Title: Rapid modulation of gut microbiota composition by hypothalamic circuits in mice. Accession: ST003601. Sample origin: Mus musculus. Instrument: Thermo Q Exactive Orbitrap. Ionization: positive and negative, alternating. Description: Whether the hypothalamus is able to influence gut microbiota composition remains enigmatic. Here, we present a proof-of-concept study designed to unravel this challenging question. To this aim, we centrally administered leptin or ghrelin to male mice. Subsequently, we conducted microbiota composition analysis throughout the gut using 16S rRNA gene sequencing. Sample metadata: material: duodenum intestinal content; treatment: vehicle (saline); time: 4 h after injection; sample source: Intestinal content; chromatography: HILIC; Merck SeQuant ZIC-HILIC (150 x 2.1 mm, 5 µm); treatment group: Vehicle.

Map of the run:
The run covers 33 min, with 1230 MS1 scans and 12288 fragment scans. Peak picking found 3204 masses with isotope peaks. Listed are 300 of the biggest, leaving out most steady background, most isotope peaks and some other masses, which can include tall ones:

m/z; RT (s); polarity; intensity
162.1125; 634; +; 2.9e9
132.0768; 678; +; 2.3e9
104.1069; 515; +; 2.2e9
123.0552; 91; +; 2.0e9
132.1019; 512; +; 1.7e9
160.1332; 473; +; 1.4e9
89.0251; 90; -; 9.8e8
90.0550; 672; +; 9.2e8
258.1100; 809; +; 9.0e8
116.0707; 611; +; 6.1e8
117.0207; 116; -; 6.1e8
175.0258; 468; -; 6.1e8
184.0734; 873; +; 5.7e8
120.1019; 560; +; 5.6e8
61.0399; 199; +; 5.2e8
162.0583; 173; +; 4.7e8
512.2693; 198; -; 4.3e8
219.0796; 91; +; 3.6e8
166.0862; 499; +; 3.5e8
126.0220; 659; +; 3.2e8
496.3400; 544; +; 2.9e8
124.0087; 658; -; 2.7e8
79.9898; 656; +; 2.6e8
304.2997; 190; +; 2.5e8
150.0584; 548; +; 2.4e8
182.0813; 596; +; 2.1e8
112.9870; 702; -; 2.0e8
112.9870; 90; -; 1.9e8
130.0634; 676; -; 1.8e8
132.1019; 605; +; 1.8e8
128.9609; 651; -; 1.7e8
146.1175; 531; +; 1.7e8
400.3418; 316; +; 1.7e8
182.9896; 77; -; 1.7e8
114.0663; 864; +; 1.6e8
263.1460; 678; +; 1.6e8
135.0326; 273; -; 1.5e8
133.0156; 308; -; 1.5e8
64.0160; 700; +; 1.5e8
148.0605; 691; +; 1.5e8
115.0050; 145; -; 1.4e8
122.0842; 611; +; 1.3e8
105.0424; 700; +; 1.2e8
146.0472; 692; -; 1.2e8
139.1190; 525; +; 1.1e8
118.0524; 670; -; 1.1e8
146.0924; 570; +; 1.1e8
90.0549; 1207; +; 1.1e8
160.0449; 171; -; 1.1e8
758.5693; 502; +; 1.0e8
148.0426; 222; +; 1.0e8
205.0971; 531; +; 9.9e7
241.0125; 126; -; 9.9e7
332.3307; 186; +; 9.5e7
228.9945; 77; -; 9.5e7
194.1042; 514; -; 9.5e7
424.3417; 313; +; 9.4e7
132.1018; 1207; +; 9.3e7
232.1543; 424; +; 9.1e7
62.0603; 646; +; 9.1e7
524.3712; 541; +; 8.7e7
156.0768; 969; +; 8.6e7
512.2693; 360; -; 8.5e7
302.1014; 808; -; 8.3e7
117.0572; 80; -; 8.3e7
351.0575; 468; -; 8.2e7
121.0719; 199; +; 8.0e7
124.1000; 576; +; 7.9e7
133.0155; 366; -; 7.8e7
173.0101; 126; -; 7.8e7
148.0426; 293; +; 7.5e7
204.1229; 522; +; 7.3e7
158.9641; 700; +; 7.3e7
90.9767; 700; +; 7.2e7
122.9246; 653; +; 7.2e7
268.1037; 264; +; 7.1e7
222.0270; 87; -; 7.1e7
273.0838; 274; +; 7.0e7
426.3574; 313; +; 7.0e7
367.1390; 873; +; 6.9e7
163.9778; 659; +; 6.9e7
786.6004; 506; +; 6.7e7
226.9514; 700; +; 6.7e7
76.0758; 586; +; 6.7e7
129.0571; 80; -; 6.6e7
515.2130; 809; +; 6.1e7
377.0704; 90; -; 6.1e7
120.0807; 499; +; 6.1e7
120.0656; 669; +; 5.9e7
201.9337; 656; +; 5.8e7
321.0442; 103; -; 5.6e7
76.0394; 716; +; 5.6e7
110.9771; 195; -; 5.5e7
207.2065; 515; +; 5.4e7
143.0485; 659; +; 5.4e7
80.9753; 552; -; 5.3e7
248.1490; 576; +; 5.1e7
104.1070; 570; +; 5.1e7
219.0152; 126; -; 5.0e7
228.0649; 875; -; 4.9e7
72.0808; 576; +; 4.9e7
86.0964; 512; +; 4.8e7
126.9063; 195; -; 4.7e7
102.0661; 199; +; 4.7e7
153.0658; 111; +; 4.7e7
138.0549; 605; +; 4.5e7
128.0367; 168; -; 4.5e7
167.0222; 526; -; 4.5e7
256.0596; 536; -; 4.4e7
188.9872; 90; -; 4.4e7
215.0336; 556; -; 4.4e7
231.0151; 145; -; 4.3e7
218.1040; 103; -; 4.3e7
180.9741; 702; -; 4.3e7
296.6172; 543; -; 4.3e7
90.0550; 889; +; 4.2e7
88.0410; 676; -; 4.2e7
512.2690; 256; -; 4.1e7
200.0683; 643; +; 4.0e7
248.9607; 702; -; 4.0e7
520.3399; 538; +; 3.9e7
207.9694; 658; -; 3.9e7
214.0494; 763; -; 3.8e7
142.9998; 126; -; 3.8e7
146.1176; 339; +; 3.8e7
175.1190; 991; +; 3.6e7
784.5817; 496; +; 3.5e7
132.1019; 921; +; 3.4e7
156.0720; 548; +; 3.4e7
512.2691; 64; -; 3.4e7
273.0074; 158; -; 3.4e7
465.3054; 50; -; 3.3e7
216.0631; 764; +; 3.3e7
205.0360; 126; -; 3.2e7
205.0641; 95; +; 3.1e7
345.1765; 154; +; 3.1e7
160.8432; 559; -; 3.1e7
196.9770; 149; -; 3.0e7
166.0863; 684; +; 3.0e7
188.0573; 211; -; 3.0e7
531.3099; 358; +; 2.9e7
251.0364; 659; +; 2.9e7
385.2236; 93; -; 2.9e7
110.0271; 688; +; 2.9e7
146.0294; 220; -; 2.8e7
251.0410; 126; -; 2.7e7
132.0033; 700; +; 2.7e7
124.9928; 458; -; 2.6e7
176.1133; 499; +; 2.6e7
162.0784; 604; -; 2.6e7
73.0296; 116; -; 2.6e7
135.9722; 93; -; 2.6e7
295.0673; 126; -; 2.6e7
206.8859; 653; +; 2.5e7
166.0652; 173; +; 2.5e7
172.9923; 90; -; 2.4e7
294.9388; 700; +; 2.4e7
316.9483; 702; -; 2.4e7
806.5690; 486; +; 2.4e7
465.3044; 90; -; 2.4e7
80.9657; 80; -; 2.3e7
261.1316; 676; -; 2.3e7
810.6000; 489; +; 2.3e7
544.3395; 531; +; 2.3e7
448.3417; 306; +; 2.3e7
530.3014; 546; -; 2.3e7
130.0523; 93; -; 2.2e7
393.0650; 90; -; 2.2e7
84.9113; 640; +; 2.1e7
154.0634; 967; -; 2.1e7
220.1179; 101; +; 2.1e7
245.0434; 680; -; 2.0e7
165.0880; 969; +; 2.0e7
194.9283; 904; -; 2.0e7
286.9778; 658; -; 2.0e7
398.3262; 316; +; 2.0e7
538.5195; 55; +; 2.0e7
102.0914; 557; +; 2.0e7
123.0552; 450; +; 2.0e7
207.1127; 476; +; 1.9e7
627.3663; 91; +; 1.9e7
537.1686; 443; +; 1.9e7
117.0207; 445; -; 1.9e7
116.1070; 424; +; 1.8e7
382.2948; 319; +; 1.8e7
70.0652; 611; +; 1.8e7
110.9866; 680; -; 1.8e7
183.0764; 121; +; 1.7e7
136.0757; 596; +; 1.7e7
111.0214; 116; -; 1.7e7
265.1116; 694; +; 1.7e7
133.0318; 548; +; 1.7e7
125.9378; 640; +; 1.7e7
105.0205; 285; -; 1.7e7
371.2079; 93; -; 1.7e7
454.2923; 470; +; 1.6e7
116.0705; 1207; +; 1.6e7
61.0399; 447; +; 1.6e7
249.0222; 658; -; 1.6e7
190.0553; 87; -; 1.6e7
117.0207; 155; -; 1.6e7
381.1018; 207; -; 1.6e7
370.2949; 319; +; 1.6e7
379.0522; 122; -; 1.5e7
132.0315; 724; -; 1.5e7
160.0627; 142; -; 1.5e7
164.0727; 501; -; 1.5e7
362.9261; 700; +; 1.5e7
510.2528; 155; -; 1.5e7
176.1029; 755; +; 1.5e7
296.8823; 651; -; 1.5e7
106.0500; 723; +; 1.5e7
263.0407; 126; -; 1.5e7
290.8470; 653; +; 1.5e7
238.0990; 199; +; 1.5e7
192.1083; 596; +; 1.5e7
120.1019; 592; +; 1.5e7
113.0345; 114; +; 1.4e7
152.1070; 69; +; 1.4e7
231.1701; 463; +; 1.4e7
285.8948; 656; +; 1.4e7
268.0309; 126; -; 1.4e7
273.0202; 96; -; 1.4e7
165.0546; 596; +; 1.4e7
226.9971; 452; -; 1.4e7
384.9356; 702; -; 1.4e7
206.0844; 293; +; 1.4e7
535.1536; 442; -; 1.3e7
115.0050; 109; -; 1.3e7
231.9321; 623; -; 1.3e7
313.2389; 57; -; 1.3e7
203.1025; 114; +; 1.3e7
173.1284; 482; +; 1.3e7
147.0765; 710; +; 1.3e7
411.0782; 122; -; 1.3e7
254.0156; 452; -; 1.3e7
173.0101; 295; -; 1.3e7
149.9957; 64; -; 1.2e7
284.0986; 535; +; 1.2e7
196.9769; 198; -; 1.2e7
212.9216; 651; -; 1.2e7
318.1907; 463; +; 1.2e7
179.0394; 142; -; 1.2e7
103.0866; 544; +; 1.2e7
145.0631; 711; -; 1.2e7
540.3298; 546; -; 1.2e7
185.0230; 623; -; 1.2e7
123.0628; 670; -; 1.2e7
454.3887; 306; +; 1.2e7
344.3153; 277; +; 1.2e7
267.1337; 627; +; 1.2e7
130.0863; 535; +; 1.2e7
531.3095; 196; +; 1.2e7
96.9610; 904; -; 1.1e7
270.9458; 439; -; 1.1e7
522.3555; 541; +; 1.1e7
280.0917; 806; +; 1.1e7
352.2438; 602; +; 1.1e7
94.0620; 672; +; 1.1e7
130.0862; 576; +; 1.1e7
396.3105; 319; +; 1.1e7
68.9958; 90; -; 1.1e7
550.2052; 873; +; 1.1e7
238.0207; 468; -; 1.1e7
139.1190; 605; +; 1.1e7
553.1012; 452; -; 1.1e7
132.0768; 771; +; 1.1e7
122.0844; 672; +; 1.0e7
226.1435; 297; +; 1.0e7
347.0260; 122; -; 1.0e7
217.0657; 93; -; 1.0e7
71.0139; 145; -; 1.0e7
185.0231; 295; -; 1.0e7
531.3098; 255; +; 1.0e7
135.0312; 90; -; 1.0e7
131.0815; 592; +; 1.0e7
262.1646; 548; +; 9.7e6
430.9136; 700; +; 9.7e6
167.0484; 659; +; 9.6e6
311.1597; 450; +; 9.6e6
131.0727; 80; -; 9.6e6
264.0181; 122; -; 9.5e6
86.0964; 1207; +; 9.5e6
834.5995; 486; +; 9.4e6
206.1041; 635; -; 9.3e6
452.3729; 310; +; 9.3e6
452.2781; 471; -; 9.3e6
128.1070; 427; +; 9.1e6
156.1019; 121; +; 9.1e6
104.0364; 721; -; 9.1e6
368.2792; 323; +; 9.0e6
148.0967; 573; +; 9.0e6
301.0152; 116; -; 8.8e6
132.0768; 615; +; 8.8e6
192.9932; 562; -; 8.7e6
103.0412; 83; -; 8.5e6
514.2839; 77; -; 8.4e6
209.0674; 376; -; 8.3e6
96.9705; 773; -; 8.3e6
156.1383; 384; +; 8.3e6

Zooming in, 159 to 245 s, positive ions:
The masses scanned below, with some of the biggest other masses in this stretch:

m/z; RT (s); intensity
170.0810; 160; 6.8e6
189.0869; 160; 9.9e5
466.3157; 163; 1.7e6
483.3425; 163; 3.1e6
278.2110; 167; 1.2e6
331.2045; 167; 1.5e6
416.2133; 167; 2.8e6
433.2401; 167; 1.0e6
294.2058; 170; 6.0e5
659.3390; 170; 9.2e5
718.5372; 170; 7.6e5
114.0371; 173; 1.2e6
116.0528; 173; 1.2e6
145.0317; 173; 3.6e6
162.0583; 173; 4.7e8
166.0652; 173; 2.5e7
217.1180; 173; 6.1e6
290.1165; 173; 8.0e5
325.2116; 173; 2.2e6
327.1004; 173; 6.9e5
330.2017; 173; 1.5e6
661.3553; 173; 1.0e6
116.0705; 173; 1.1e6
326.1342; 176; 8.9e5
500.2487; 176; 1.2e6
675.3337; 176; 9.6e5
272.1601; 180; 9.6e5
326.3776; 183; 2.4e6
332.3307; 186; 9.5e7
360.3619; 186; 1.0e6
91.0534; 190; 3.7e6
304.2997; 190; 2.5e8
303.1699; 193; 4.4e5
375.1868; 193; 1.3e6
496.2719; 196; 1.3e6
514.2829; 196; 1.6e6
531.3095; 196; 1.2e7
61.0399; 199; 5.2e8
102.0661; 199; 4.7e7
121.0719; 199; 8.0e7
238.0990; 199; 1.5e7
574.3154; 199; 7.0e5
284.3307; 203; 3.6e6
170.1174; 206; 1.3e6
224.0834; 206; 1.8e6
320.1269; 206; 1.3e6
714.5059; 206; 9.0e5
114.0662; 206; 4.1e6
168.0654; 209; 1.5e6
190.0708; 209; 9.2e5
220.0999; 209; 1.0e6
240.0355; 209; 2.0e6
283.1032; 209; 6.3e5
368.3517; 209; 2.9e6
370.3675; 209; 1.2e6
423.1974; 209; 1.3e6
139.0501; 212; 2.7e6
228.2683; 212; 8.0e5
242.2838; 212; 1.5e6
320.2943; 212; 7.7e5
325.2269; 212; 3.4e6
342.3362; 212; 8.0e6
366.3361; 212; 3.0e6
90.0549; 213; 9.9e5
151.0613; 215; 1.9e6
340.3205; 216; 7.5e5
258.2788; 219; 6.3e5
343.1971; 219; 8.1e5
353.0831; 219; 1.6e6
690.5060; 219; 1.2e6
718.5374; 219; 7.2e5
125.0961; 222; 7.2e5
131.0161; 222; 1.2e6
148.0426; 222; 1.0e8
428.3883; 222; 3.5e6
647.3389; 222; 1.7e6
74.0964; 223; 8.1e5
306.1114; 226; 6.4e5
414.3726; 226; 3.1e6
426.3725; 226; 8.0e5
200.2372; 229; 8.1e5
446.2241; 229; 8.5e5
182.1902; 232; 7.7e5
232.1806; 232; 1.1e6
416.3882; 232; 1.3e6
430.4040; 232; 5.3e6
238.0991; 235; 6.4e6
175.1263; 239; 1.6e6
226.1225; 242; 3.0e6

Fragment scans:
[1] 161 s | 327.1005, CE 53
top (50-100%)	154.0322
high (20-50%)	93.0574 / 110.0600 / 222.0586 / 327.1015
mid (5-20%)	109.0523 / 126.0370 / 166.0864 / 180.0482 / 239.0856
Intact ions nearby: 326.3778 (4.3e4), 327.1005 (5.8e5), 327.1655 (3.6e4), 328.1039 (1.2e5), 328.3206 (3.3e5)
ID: Formula candidates: C14H19N2O5S+, score 0.85. If right, neutral C14H18N2O5S, [M+H]+. Under C14H19N2O5S+: fragment formulas: 239.0856 C11H15N2O2S+, 222.0586 C11H12NO2S+, 180.0482 C9H10NOS+, 166.0864 C9H12NO2+, 154.0322 C7H8NOS+, 126.0370 C6H8NS+, 110.0600 C6H8NO+. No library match.

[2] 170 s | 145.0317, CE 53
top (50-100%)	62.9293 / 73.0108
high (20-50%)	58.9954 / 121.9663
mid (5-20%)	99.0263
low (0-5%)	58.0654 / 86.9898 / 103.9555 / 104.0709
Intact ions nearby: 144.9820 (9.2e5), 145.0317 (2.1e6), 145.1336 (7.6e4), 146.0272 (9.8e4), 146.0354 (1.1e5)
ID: Composition C6H9O2S+; not identified further. This ion alone may not settle the call.
Annotated peaks: m/z 58.9954 C2H3S+ (C4H6O2 lost); m/z 73.0108 C3H5S+ (C3H4O2 lost); m/z 86.9898 C3H3OS+ (C3H6O lost); m/z 99.0263 C5H7S+ (CH2O2 lost)

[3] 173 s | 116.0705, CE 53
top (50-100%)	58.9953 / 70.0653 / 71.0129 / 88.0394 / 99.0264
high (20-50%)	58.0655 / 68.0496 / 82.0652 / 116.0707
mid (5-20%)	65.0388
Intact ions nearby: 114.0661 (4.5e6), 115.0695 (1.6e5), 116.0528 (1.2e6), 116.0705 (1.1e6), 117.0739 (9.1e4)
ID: Likely formula C5H9NO2 ([M+H]+, ion C5H10NO2+). The spectrum may be mixed.
Annotated peaks: m/z 58.0655 C3H8N+ (C2H2O2 lost); m/z 68.0496 C4H6N+ (CH4O2 lost); m/z 70.0653 C4H8N+ (CH2O2 lost); m/z 71.0129 C3H3O2+ (C2H7N lost); m/z 88.0394 C3H6NO2+ (C2H4 lost); m/z 116.0707 C5H10NO2+ precursor

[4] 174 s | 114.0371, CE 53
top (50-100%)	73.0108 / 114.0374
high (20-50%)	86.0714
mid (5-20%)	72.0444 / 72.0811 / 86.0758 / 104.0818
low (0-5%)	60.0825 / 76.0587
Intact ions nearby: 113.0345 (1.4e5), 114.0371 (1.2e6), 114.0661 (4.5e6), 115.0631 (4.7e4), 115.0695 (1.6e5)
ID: Composition C5H8NS+; not identified further. The spectrum may be mixed.

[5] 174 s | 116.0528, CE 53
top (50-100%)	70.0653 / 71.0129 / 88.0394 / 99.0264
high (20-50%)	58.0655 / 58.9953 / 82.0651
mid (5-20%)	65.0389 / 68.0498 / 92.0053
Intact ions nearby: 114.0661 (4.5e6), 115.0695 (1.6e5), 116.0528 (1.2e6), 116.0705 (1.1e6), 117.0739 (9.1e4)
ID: Likely formula C5H9NS ([M+H]+, ion C5H10NS+).
Annotated peaks: m/z 58.0655 C3H8N+ (C2H2S lost); m/z 58.9953 C2H3S+ (C3H7N lost); m/z 65.0389 C5H5+; m/z 68.0498 C4H6N+ (CH4S lost); m/z 70.0653 C4H8N+ (CH2S lost); m/z 82.0651 C5H8N+ (H2S lost); m/z 99.0264 C5H7S+ (NH3 lost)

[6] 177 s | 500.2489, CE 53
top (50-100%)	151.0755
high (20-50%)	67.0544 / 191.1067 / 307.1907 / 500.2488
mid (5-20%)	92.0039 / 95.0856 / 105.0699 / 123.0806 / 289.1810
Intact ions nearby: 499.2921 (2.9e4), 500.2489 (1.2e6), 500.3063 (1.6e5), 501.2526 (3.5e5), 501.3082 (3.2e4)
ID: Likely formula C24H34O10 ([M+NH4]+, ion C24H38NO10+).
Annotated peaks: m/z 67.0544 C5H7+; m/z 95.0856 C7H11+; m/z 105.0699 C8H9+; m/z 123.0806 C8H11O+; m/z 151.0755 C9H11O2+; m/z 191.1067 C12H15O2+; m/z 289.1810 C18H25O3+; m/z 307.1907 C18H27O4+; m/z 500.2488 C24H38NO10+ precursor

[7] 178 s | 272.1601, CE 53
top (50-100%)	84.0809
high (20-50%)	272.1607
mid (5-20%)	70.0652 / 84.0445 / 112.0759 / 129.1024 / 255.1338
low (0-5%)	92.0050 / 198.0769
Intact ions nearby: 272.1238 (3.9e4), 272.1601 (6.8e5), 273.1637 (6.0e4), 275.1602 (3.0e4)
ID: Level 4: C12H21N3O4 | [M+H]+.
Annotated peaks: m/z 70.0652 C4H8N+; m/z 84.0445 C4H6NO+; m/z 84.0809 C5H10N+; m/z 112.0759 C6H10NO+; m/z 129.1024 C6H13N2O+; m/z 255.1338 C12H19N2O4+ (NH3 lost); m/z 272.1607 C12H22N3O4+ precursor

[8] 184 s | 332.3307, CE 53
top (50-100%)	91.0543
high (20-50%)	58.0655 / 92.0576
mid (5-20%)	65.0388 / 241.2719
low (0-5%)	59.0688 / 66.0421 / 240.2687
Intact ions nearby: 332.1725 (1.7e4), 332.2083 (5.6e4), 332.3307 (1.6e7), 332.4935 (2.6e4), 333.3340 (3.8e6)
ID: [M]+ of C23H42N: Benzyl-dimethyl-tetradecylammonium, CCCCCCCCCCCCCC[N+](C)(C)Cc1ccccc1, or an isomer much like it. Class: Benzene and substituted derivatives.
Annotated peaks: m/z 58.0655 C3H8N+; m/z 65.0388 C5H5+; m/z 91.0543 C7H7+

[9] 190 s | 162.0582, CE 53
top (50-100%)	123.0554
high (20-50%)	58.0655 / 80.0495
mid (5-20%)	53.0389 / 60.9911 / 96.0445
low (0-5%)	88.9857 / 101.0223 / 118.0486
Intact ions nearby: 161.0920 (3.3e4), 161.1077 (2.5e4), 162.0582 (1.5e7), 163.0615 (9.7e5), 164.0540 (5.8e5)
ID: Ion formula probably C6H12NO2S+. Some main peaks are unassigned, so the spectrum may be mixed.

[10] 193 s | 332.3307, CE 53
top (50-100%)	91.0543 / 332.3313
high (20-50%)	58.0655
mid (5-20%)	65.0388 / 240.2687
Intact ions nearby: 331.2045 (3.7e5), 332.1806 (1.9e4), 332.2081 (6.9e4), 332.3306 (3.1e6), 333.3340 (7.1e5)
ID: [M]+ of C23H42N; probably Benzyl-dimethyl-tetradecylammonium, CCCCCCCCCCCCCC[N+](C)(C)Cc1ccccc1 or a near isomer. Class: Benzene and substituted derivatives.
Annotated peaks: m/z 58.0655 C3H8N+; m/z 65.0388 C5H5+; m/z 91.0543 C7H7+; m/z 240.2687 C16H34N+ (C7H8 lost); m/z 332.3313 C23H42N+ precursor
Chance of each structure for C23H42N [M]+: Benzyl-dimethyl-tetradecylammonium, CCCCCCCCCCCCCC[N+](C)(C)Cc1ccccc1 (0.48); other (0.52)

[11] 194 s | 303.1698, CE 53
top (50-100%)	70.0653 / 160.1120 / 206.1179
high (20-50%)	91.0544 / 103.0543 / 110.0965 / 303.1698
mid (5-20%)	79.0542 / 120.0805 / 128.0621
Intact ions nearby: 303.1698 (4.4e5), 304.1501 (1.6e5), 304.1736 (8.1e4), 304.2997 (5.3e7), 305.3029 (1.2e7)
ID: Likely formula C17H22N2O3 ([M+H]+, ion C17H23N2O3+). Class: Carboxylic acids and derivatives.
Annotated peaks: m/z 70.0653 C4H8N+; m/z 79.0542 C6H7+; m/z 91.0544 C7H7+; m/z 103.0543 C8H7+; m/z 110.0965 C7H12N+; m/z 120.0805 C8H10N+; m/z 128.0621 C10H8+•; m/z 160.1120 C11H14N+; m/z 206.1179 C12H16NO2+ (C5H7NO lost); m/z 303.1698 C17H23N2O3+ precursor
Chance of each structure for C17H22N2O3 [M+H]+: CC1(C)N2CCCC2C(=O)N1C(Cc1ccccc1)C(=O)O (in silico) (0.19); other (0.81)

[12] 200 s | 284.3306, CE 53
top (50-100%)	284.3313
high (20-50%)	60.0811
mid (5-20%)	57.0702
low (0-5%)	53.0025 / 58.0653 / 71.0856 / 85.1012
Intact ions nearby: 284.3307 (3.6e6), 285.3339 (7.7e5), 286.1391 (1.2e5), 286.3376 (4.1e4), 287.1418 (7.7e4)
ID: Likely formula C19H42N ([M]+, ion C19H42N+).
Annotated peaks: m/z 57.0702 C4H9+; m/z 58.0653 C3H8N+; m/z 60.0811 C3H10N+; m/z 71.0856 C5H11+; m/z 85.1012 C6H13+; m/z 284.3313 C19H42N+ precursor
Chance of each structure for C19H42N [M]+: cetrimonium, CCCCCCCCCCCCCCCC[N+](C)(C)C (0.18); other (0.82)

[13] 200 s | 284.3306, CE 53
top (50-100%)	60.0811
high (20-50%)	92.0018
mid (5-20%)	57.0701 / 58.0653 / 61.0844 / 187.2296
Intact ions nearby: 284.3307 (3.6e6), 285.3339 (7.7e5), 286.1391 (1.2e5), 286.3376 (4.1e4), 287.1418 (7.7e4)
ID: [M]+ of C19H42N; probably cetrimonium, CCCCCCCCCCCCCCCC[N+](C)(C)C or a near isomer. Class: Organonitrogen compounds.
Annotated peaks: m/z 57.0701 C4H9+; m/z 58.0653 C3H8N+; m/z 60.0811 C3H10N+

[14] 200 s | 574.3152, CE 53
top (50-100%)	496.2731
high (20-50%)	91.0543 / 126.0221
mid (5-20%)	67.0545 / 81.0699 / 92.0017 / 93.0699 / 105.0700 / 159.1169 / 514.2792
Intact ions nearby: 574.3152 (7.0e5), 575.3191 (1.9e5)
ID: Small ions: 159.1169 C12H15+, 105.0700 C8H9+, 93.0699 C7H9+, 91.0543 C7H7+, 81.0699 C6H9+, 67.0545 C5H7+. Often a marker: 91.0543 (benzyl or tropylium); isomers are possible. Formula: undetermined. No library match.

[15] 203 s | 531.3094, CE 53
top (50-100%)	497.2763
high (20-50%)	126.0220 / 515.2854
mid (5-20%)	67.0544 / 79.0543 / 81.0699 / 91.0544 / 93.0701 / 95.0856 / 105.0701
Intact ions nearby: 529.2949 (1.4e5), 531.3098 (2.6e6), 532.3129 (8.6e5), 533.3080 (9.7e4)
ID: Ion formula probably C26H47N2O7S+. This ion alone may not settle the call.

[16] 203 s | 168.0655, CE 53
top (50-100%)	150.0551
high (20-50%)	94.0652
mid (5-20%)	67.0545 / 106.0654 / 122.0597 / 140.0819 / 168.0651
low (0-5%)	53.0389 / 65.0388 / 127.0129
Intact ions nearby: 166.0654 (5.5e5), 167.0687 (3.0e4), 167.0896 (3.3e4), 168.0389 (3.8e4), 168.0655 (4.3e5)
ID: Likely formula C8H9NO3 ([M+H]+, ion C8H10NO3+). Class: Pyridines and derivatives.
Annotated peaks: m/z 53.0389 C4H5+; m/z 65.0388 C5H5+; m/z 67.0545 C5H7+; m/z 94.0652 C6H8N+ (C2H2O3 lost); m/z 106.0654 C7H8N+ (CH2O3 lost); m/z 122.0597 C7H8NO+ (CH2O2 lost); m/z 150.0551 C8H8NO2+ (H2O lost); m/z 168.0651 C8H10NO3+ precursor

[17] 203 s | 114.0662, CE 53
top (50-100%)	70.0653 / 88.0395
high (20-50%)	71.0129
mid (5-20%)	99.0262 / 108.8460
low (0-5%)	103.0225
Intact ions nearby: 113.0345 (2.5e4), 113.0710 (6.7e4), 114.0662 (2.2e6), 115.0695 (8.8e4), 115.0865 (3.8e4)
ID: Likely formula C4H7N3O ([M+H]+, ion C4H8N3O+).

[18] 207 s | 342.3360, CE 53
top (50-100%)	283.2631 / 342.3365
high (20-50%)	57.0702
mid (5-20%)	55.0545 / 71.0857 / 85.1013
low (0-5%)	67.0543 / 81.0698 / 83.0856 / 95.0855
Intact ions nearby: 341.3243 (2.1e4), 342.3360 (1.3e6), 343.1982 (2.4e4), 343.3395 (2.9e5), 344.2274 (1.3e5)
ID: [M]+ of C21H44NO2; probably hexadecanoylcholine, CCCCCCCCCCCCCCCC(=O)OCC[N+](C)(C)C or a near isomer. Class: Organonitrogen compounds.
Annotated peaks: m/z 55.0545 C4H7+; m/z 57.0702 C4H9+; m/z 67.0543 C5H7+; m/z 71.0857 C5H11+; m/z 81.0698 C6H9+; m/z 83.0856 C6H11+; m/z 85.1013 C6H13+; m/z 95.0855 C7H11+; m/z 283.2631 C18H35O2+ (C3H9N lost); m/z 342.3365 C21H44NO2+ precursor

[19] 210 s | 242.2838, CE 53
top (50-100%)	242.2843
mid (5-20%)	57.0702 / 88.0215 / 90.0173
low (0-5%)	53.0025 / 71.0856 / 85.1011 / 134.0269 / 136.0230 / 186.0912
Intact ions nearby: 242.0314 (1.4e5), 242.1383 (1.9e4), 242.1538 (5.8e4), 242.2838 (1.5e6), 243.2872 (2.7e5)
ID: Composition C16H36N+; not identified further.

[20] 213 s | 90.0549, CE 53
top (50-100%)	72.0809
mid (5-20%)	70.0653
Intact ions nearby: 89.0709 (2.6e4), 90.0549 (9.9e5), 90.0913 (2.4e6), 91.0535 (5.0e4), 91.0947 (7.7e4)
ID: Composition C3H8NO2+; not identified further. Some main peaks are unassigned, so the spectrum may be mixed. The spectrum may be mixed.

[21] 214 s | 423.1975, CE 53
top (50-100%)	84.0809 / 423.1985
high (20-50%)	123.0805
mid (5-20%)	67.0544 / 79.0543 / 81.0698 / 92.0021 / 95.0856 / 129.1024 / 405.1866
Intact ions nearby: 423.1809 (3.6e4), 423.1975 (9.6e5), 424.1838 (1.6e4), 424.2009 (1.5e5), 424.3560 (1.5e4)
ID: Likely formula C18H34N2O5S2 ([M+H]+, ion C18H35N2O5S2+). Class: Carboxylic acids and derivatives. A better scan would help confirm this.
Annotated peaks: m/z 67.0544 C5H7+; m/z 79.0543 C6H7+; m/z 81.0698 C6H9+; m/z 84.0809 C5H10N+; m/z 95.0856 C7H11+; m/z 123.0805 C8H11O+; m/z 129.1024 C6H13N2O+; m/z 423.1985 C18H35N2O5S2+ precursor

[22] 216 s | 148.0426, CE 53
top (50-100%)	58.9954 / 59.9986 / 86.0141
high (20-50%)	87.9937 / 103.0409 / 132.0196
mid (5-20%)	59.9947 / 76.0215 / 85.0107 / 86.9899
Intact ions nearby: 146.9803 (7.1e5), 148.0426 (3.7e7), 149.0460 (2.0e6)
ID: Likely formula C5H9NO2S ([M+H]+, ion C5H10NO2S+).
Annotated peaks: m/z 58.9954 C2H3S+ (C3H7NO2 lost); m/z 76.0215 C2H6NS+ (C3H4O2 lost); m/z 85.0107 C4H5S+ (CH5NO2 lost); m/z 86.9899 C3H3OS+ (C2H7NO lost)
Chance of each structure for C5H9NO2S [M+H]+: S-Vinylcysteine, C=CSCC(N)C(=O)O (0.13); 2-methyl-1,3-thiazolidine-4-carboxylic acid, CC1NC(C(=O)O)CS1 (0.06); other (0.81)

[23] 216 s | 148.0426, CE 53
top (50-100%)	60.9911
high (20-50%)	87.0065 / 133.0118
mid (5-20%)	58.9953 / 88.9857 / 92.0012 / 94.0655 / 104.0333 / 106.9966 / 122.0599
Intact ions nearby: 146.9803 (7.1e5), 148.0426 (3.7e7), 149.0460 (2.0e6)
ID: Composition C5H10NO2S+; not identified further. A better scan would help confirm this. Some main peaks are unassigned, so the spectrum may be mixed.

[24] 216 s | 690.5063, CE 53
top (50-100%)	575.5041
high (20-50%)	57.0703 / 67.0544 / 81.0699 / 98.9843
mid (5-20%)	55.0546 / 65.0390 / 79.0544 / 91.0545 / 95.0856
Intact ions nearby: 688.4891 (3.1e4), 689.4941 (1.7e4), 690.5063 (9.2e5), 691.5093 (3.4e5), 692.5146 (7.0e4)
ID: Composition C37H73NO8P+; not identified further.
Annotated peaks: m/z 55.0546 C4H7+; m/z 57.0703 C4H9+; m/z 65.0390 C5H5+; m/z 67.0544 C5H7+; m/z 79.0544 C6H7+; m/z 81.0699 C6H9+; m/z 91.0545 C7H7+; m/z 95.0856 C7H11+; m/z 98.9843 H4O4P+

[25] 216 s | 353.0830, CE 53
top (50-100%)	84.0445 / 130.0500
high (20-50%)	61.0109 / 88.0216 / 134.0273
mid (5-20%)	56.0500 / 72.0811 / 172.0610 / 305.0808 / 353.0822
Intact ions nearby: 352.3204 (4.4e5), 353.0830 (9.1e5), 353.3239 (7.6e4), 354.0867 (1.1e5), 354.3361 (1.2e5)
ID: Likely formula C12H20N2O6S2 ([M+H]+, ion C12H21N2O6S2+). Class: Carboxylic acids and derivatives.
Annotated peaks: m/z 56.0500 C3H6N+; m/z 61.0109 C2H5S+; m/z 72.0811 C4H10N+; m/z 84.0445 C4H6NO+; m/z 88.0216 C3H6NS+; m/z 130.0500 C5H8NO3+; m/z 134.0273 C4H8NO2S+; m/z 172.0610 C7H10NO4+; m/z 305.0808 C11H17N2O6S+ (CH4S lost); m/z 353.0822 C12H21N2O6S2+ precursor
Chance of each structure for C12H20N2O6S2 [M+H]+: CSCSCC(NC(=O)CCC(NC(C)=O)C(=O)O)C(=O)O (in silico) (0.17); other (0.83)

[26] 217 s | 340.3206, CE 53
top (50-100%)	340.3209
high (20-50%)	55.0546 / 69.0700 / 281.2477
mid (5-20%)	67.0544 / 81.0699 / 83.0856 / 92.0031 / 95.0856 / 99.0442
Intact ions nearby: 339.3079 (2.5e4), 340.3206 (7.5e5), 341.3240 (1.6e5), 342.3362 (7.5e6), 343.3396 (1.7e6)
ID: Probably FA 16:1 ester of choline, C21H42NO2, as [M]+.
Annotated peaks: m/z 55.0546 C4H7+; m/z 67.0544 C5H7+; m/z 69.0700 C5H9+; m/z 81.0699 C6H9+; m/z 83.0856 C6H11+; m/z 95.0856 C7H11+; m/z 99.0442 C5H7O2+; m/z 281.2477 C18H33O2+ (C3H9N lost); m/z 340.3209 C21H42NO2+ precursor

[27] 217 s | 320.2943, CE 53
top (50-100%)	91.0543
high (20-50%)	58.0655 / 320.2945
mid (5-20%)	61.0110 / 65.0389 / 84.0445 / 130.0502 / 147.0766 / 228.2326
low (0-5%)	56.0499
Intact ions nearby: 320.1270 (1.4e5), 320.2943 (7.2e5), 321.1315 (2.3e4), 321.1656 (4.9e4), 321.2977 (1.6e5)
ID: Likely formula C21H38NO ([M]+, ion C21H38NO+). Class: Benzene and substituted derivatives.
Annotated peaks: m/z 58.0655 C3H8N+; m/z 65.0389 C5H5+; m/z 84.0445 C4H6NO+; m/z 91.0543 C7H7+; m/z 228.2326 C14H30NO+ (C7H8 lost); m/z 320.2945 C21H38NO+ precursor

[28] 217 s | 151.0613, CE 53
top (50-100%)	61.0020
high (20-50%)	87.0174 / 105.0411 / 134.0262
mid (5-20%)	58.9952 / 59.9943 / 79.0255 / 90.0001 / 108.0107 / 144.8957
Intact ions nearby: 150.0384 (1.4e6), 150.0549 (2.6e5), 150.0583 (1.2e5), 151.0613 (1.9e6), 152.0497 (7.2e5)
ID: Composition C6H7N4O+; not identified further. A better scan would help confirm this. Some main peaks are unassigned, so the spectrum may be mixed.

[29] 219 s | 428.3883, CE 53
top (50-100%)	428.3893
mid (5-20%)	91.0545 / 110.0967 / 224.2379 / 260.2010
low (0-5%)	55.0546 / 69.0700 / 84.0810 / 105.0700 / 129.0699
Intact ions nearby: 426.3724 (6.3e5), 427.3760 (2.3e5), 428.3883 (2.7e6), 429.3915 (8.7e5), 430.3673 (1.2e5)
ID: Formula C29H49NO ([M+H]+), rings plus double bonds: 6. No structure assigned.
Annotated peaks: m/z 55.0546 C4H7+; m/z 69.0700 C5H9+; m/z 84.0810 C5H10N+; m/z 91.0545 C7H7+; m/z 105.0700 C8H9+; m/z 110.0967 C7H12N+; m/z 129.0699 C10H9+; m/z 224.2379 C15H30N+; m/z 260.2010 C17H26NO+; m/z 428.3893 C29H50NO+ precursor

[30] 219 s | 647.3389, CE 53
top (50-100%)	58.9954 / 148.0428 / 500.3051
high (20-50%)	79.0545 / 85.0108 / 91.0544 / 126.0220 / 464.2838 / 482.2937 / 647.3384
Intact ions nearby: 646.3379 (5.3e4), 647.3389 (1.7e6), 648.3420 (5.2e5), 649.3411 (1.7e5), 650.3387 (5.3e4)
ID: Small ions: 91.0544 C7H7+, 79.0545 C6H7+. Often a marker: 91.0544 (benzyl or tropylium); isomers are possible. Formula: undetermined. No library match.

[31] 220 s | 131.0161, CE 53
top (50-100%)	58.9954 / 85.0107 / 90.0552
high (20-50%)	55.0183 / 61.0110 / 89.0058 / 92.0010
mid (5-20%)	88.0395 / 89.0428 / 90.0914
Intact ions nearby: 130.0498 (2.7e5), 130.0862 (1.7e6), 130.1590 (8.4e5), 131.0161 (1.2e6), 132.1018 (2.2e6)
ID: Ion formula probably C5H7O2S+.
Annotated peaks: m/z 55.0183 C3H3O+ (C2H4OS lost); m/z 58.9954 C2H3S+ (C3H4O2 lost); m/z 61.0110 C2H5S+ (C3H2O2 lost); m/z 85.0107 C4H5S+ (CH2O2 lost); m/z 89.0058 C3H5OS+ (C2H2O lost)

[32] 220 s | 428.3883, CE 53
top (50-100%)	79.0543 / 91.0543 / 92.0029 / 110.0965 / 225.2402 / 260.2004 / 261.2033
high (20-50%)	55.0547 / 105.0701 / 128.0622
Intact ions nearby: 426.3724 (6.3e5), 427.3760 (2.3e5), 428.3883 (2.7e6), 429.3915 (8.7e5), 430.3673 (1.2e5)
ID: Small ions: 110.0965 C7H12N+, 105.0701 C8H9+, 91.0543 C7H7+, 79.0543 C6H7+, 55.0547 C4H7+. Often a marker: 91.0543 (benzyl or tropylium); isomers are possible. Formula: undetermined. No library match.

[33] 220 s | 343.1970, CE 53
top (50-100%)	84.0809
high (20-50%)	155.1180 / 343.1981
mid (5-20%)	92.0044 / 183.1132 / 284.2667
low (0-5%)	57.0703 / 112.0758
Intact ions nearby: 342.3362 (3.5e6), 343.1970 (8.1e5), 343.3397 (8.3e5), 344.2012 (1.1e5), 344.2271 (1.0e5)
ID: Ion formula probably C15H27N4O5+. This spectrum alone may not be enough to confirm it. The spectrum may be mixed.
Annotated peaks: m/z 84.0809 C5H10N+; m/z 155.1180 C8H15N2O+; m/z 183.1132 C9H15N2O2+; m/z 343.1981 C15H27N4O5+ precursor

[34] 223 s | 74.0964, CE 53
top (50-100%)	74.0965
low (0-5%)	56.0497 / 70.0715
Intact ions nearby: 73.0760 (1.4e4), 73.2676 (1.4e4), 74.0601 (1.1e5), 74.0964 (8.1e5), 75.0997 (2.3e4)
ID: Composition C4H12N+; not identified further. A better scan would help confirm this.

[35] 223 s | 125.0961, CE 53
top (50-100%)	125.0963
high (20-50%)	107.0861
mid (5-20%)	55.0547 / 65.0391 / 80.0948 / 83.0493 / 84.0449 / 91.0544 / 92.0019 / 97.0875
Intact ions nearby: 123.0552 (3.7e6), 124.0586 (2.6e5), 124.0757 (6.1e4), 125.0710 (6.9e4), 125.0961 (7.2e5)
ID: Likely formula C8H12O ([M+H]+, ion C8H13O+). Class: Organooxygen compounds.
Annotated peaks: m/z 55.0547 C4H7+ (C4H6O lost); m/z 65.0391 C5H5+ (C3H8O lost); m/z 83.0493 C5H7O+ (C3H6 lost); m/z 91.0544 C7H7+; m/z 107.0861 C8H11+ (H2O lost); m/z 125.0963 C8H13O+ precursor
Chance of each structure for C8H12O [M+H]+: 6-Methyl-3,5-heptadien-2-one, CC(=O)C=CC=C(C)C (0.06); 3,6-dimethylcyclohex-2-en-1-one, CC1=CC(=O)C(C)CC1 (0.05); 2,4-Octadienal, CCCC=CC=CC=O (0.05); 2-methylhepta-2,5-dien-4-one, CC=CC(=O)C=C(C)C (0.04); 4-methylhepta-3,5-dien-2-one, CC=CC(C)=CC(C)=O (0.04); other (0.76)

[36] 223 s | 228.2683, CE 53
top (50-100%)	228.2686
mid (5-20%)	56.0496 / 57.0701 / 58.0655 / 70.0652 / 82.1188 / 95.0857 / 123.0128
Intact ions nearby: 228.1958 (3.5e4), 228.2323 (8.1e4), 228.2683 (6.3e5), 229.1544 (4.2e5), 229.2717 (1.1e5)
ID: Composition C15H34N+; not identified further.

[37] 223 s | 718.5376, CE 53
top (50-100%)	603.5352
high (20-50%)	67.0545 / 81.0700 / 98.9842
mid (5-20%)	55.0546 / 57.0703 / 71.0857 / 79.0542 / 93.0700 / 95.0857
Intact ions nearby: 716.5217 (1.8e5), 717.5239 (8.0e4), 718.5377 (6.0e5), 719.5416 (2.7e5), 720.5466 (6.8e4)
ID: Composition C39H77NO8P+; not identified further. Class: Glycerophospholipids.
Annotated peaks: m/z 55.0546 C4H7+; m/z 57.0703 C4H9+; m/z 67.0545 C5H7+; m/z 71.0857 C5H11+; m/z 79.0542 C6H7+; m/z 81.0700 C6H9+; m/z 93.0700 C7H9+; m/z 95.0857 C7H11+; m/z 98.9842 H4O4P+

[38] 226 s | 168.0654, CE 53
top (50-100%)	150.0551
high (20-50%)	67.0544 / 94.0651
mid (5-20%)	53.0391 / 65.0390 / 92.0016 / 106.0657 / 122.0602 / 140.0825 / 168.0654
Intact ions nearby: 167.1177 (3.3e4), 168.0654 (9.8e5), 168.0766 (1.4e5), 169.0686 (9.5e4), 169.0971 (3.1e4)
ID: Likely formula C8H9NO3 ([M+H]+, ion C8H10NO3+).
Annotated peaks: m/z 53.0391 C4H5+; m/z 65.0390 C5H5+; m/z 67.0544 C5H7+; m/z 94.0651 C6H8N+ (C2H2O3 lost); m/z 106.0657 C7H8N+ (CH2O3 lost); m/z 122.0602 C7H8NO+ (CH2O2 lost); m/z 150.0551 C8H8NO2+ (H2O lost); m/z 168.0654 C8H10NO3+ precursor

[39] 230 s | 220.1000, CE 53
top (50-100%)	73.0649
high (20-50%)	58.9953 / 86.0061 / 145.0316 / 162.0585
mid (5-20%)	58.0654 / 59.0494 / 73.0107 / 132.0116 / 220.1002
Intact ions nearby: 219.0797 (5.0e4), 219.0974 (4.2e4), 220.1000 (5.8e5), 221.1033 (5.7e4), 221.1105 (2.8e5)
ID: Composition C9H18NO3S+; not identified further.
Annotated peaks: m/z 58.0654 C3H8N+; m/z 58.9953 C2H3S+; m/z 59.0494 C3H7O+; m/z 73.0107 C3H5S+; m/z 73.0649 C4H9O+; m/z 86.0061 C3H4NS+; m/z 132.0116 C4H6NO2S+ (C5H12O lost); m/z 145.0316 C6H9O2S+ (C3H9NO lost); m/z 162.0585 C6H12NO2S+ (C3H6O lost); m/z 220.1002 C9H18NO3S+ precursor

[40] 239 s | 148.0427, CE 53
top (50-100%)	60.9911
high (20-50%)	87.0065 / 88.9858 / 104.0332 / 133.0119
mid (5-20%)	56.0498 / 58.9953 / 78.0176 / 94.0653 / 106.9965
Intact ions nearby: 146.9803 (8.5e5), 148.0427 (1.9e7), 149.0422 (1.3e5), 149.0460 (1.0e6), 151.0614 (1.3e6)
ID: Ion formula probably C5H10NO2S+. A better scan would help confirm this. Some main peaks are unassigned, so the spectrum may be mixed.

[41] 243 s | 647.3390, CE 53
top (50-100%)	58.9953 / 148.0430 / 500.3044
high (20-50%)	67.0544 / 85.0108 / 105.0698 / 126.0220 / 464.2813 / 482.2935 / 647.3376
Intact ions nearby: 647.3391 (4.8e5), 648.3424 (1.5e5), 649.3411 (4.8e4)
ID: Small ions: 105.0698 C8H9+, 67.0544 C5H7+. Formula: undetermined. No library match.

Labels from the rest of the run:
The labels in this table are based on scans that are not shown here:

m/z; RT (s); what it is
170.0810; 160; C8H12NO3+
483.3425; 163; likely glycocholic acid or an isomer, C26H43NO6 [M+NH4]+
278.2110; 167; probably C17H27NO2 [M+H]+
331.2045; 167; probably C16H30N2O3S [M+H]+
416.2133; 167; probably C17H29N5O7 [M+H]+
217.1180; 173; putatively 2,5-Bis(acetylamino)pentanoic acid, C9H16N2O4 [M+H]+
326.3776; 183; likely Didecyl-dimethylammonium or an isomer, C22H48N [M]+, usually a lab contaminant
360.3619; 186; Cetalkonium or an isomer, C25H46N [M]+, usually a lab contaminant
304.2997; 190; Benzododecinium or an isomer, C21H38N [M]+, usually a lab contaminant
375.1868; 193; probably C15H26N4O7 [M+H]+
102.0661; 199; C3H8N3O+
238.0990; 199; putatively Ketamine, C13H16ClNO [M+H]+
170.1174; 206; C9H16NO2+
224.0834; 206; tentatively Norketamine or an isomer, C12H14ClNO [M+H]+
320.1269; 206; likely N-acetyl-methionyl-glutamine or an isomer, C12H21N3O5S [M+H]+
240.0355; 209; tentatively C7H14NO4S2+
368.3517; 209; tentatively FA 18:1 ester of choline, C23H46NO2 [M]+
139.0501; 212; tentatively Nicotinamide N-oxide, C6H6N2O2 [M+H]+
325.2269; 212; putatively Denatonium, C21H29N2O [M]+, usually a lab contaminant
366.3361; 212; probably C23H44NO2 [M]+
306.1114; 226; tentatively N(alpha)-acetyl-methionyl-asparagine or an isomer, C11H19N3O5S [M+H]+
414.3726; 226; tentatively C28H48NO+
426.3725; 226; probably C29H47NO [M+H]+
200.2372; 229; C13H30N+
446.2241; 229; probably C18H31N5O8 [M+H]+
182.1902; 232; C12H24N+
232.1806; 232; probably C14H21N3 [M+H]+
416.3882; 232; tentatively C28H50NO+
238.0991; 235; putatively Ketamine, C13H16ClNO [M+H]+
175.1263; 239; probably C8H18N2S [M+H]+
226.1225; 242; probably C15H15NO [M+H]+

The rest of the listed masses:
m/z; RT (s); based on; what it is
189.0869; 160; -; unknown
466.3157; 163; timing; probably [M+H]+ of the molecule that gives 483.3425 (likely glycocholic acid or an isomer)
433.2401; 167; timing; probably [M+NH4]+ of the molecule that gives 416.2133 (C17H29N5O7)
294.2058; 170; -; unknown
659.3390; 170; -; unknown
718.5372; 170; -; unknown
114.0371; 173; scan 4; probably C5H8NS+ (the spectrum may be mixed)
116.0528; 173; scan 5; probably C5H9NS [M+H]+
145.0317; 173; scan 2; probably C6H9O2S+
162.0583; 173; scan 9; tentatively C6H12NO2S+ (the spectrum may be mixed)
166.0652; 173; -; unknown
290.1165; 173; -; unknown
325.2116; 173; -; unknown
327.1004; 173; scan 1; unknown
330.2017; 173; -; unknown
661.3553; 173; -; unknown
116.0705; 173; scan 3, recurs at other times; probably C5H9NO2 [M+H]+ (the spectrum may be mixed) (perhaps background, or a peak's tail)
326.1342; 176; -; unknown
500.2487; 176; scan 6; probably C24H34O10 [M+NH4]+
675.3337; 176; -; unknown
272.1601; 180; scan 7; probably C12H21N3O4 [M+H]+
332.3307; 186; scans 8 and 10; Benzyl-dimethyl-tetradecylammonium or an isomer, C23H42N [M]+, usually a lab contaminant
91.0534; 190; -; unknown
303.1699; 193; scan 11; probably C17H22N2O3 [M+H]+
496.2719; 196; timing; probably [M+H-H2O]+ of the molecule that gives 531.3095 (tentatively C26H43NO7S)
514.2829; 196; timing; probably [M+H]+ of the molecule that gives 531.3095 (tentatively C26H43NO7S)
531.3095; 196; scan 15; tentatively C26H47N2O7S+, which with 514.2829 and 496.2719 fits [M+NH4]+ of C26H43NO7S
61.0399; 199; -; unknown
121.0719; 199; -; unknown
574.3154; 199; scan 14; unknown
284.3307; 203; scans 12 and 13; likely cetrimonium or an isomer, C19H42N [M]+, usually a lab contaminant
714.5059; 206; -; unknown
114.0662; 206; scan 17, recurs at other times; probably C4H7N3O [M+H]+ (perhaps background, or a peak's tail)
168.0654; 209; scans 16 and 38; probably C8H9NO3 [M+H]+
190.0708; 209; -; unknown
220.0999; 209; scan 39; C9H18NO3S+
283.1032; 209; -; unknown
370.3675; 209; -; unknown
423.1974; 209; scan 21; probably C18H34N2O5S2 [M+H]+
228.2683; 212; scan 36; probably C15H34N+
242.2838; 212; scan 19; probably C16H36N+
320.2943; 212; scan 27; probably C21H38NO [M]+
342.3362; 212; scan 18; likely hexadecanoylcholine or an isomer, C21H44NO2 [M]+
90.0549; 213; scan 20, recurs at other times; probably C3H8NO2+ (the spectrum may be mixed) (perhaps background, or a peak's tail)
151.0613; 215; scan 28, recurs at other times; probably C6H7N4O+ (the spectrum may be mixed) (perhaps background, or a peak's tail)
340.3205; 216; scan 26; likely FA 16:1 ester of choline, C21H42NO2 [M]+
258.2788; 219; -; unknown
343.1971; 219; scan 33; tentatively C15H27N4O5+ (the spectrum may be mixed)
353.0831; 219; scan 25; probably C12H20N2O6S2 [M+H]+
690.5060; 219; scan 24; C37H73NO8P+
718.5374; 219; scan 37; C39H77NO8P+
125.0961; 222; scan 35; probably C8H12O [M+H]+
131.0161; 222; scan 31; tentatively C5H7O2S+
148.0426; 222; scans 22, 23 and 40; probably C5H9NO2S [M+H]+
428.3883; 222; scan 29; probably C29H49NO [M+H]+
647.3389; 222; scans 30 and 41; unknown
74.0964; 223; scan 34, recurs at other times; probably C4H12N+ (perhaps background, or a peak's tail)
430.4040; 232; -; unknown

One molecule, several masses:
- At 163 s, 2 masses probably come from one molecule, likely glycocholic acid or an isomer (C26H43NO6): 483.3425 [M+NH4]+ and 466.3157 [M+H]+.
- At 167 s, 2 masses probably come from one molecule, C17H29N5O7: 416.2133 [M+H]+ and 433.2401 [M+NH4]+.
- At 196 s, 3 masses probably come from one molecule, C26H43NO7S: 531.3095 [M+NH4]+, 514.2829 [M+H]+ and 496.2719 [M+H-H2O]+.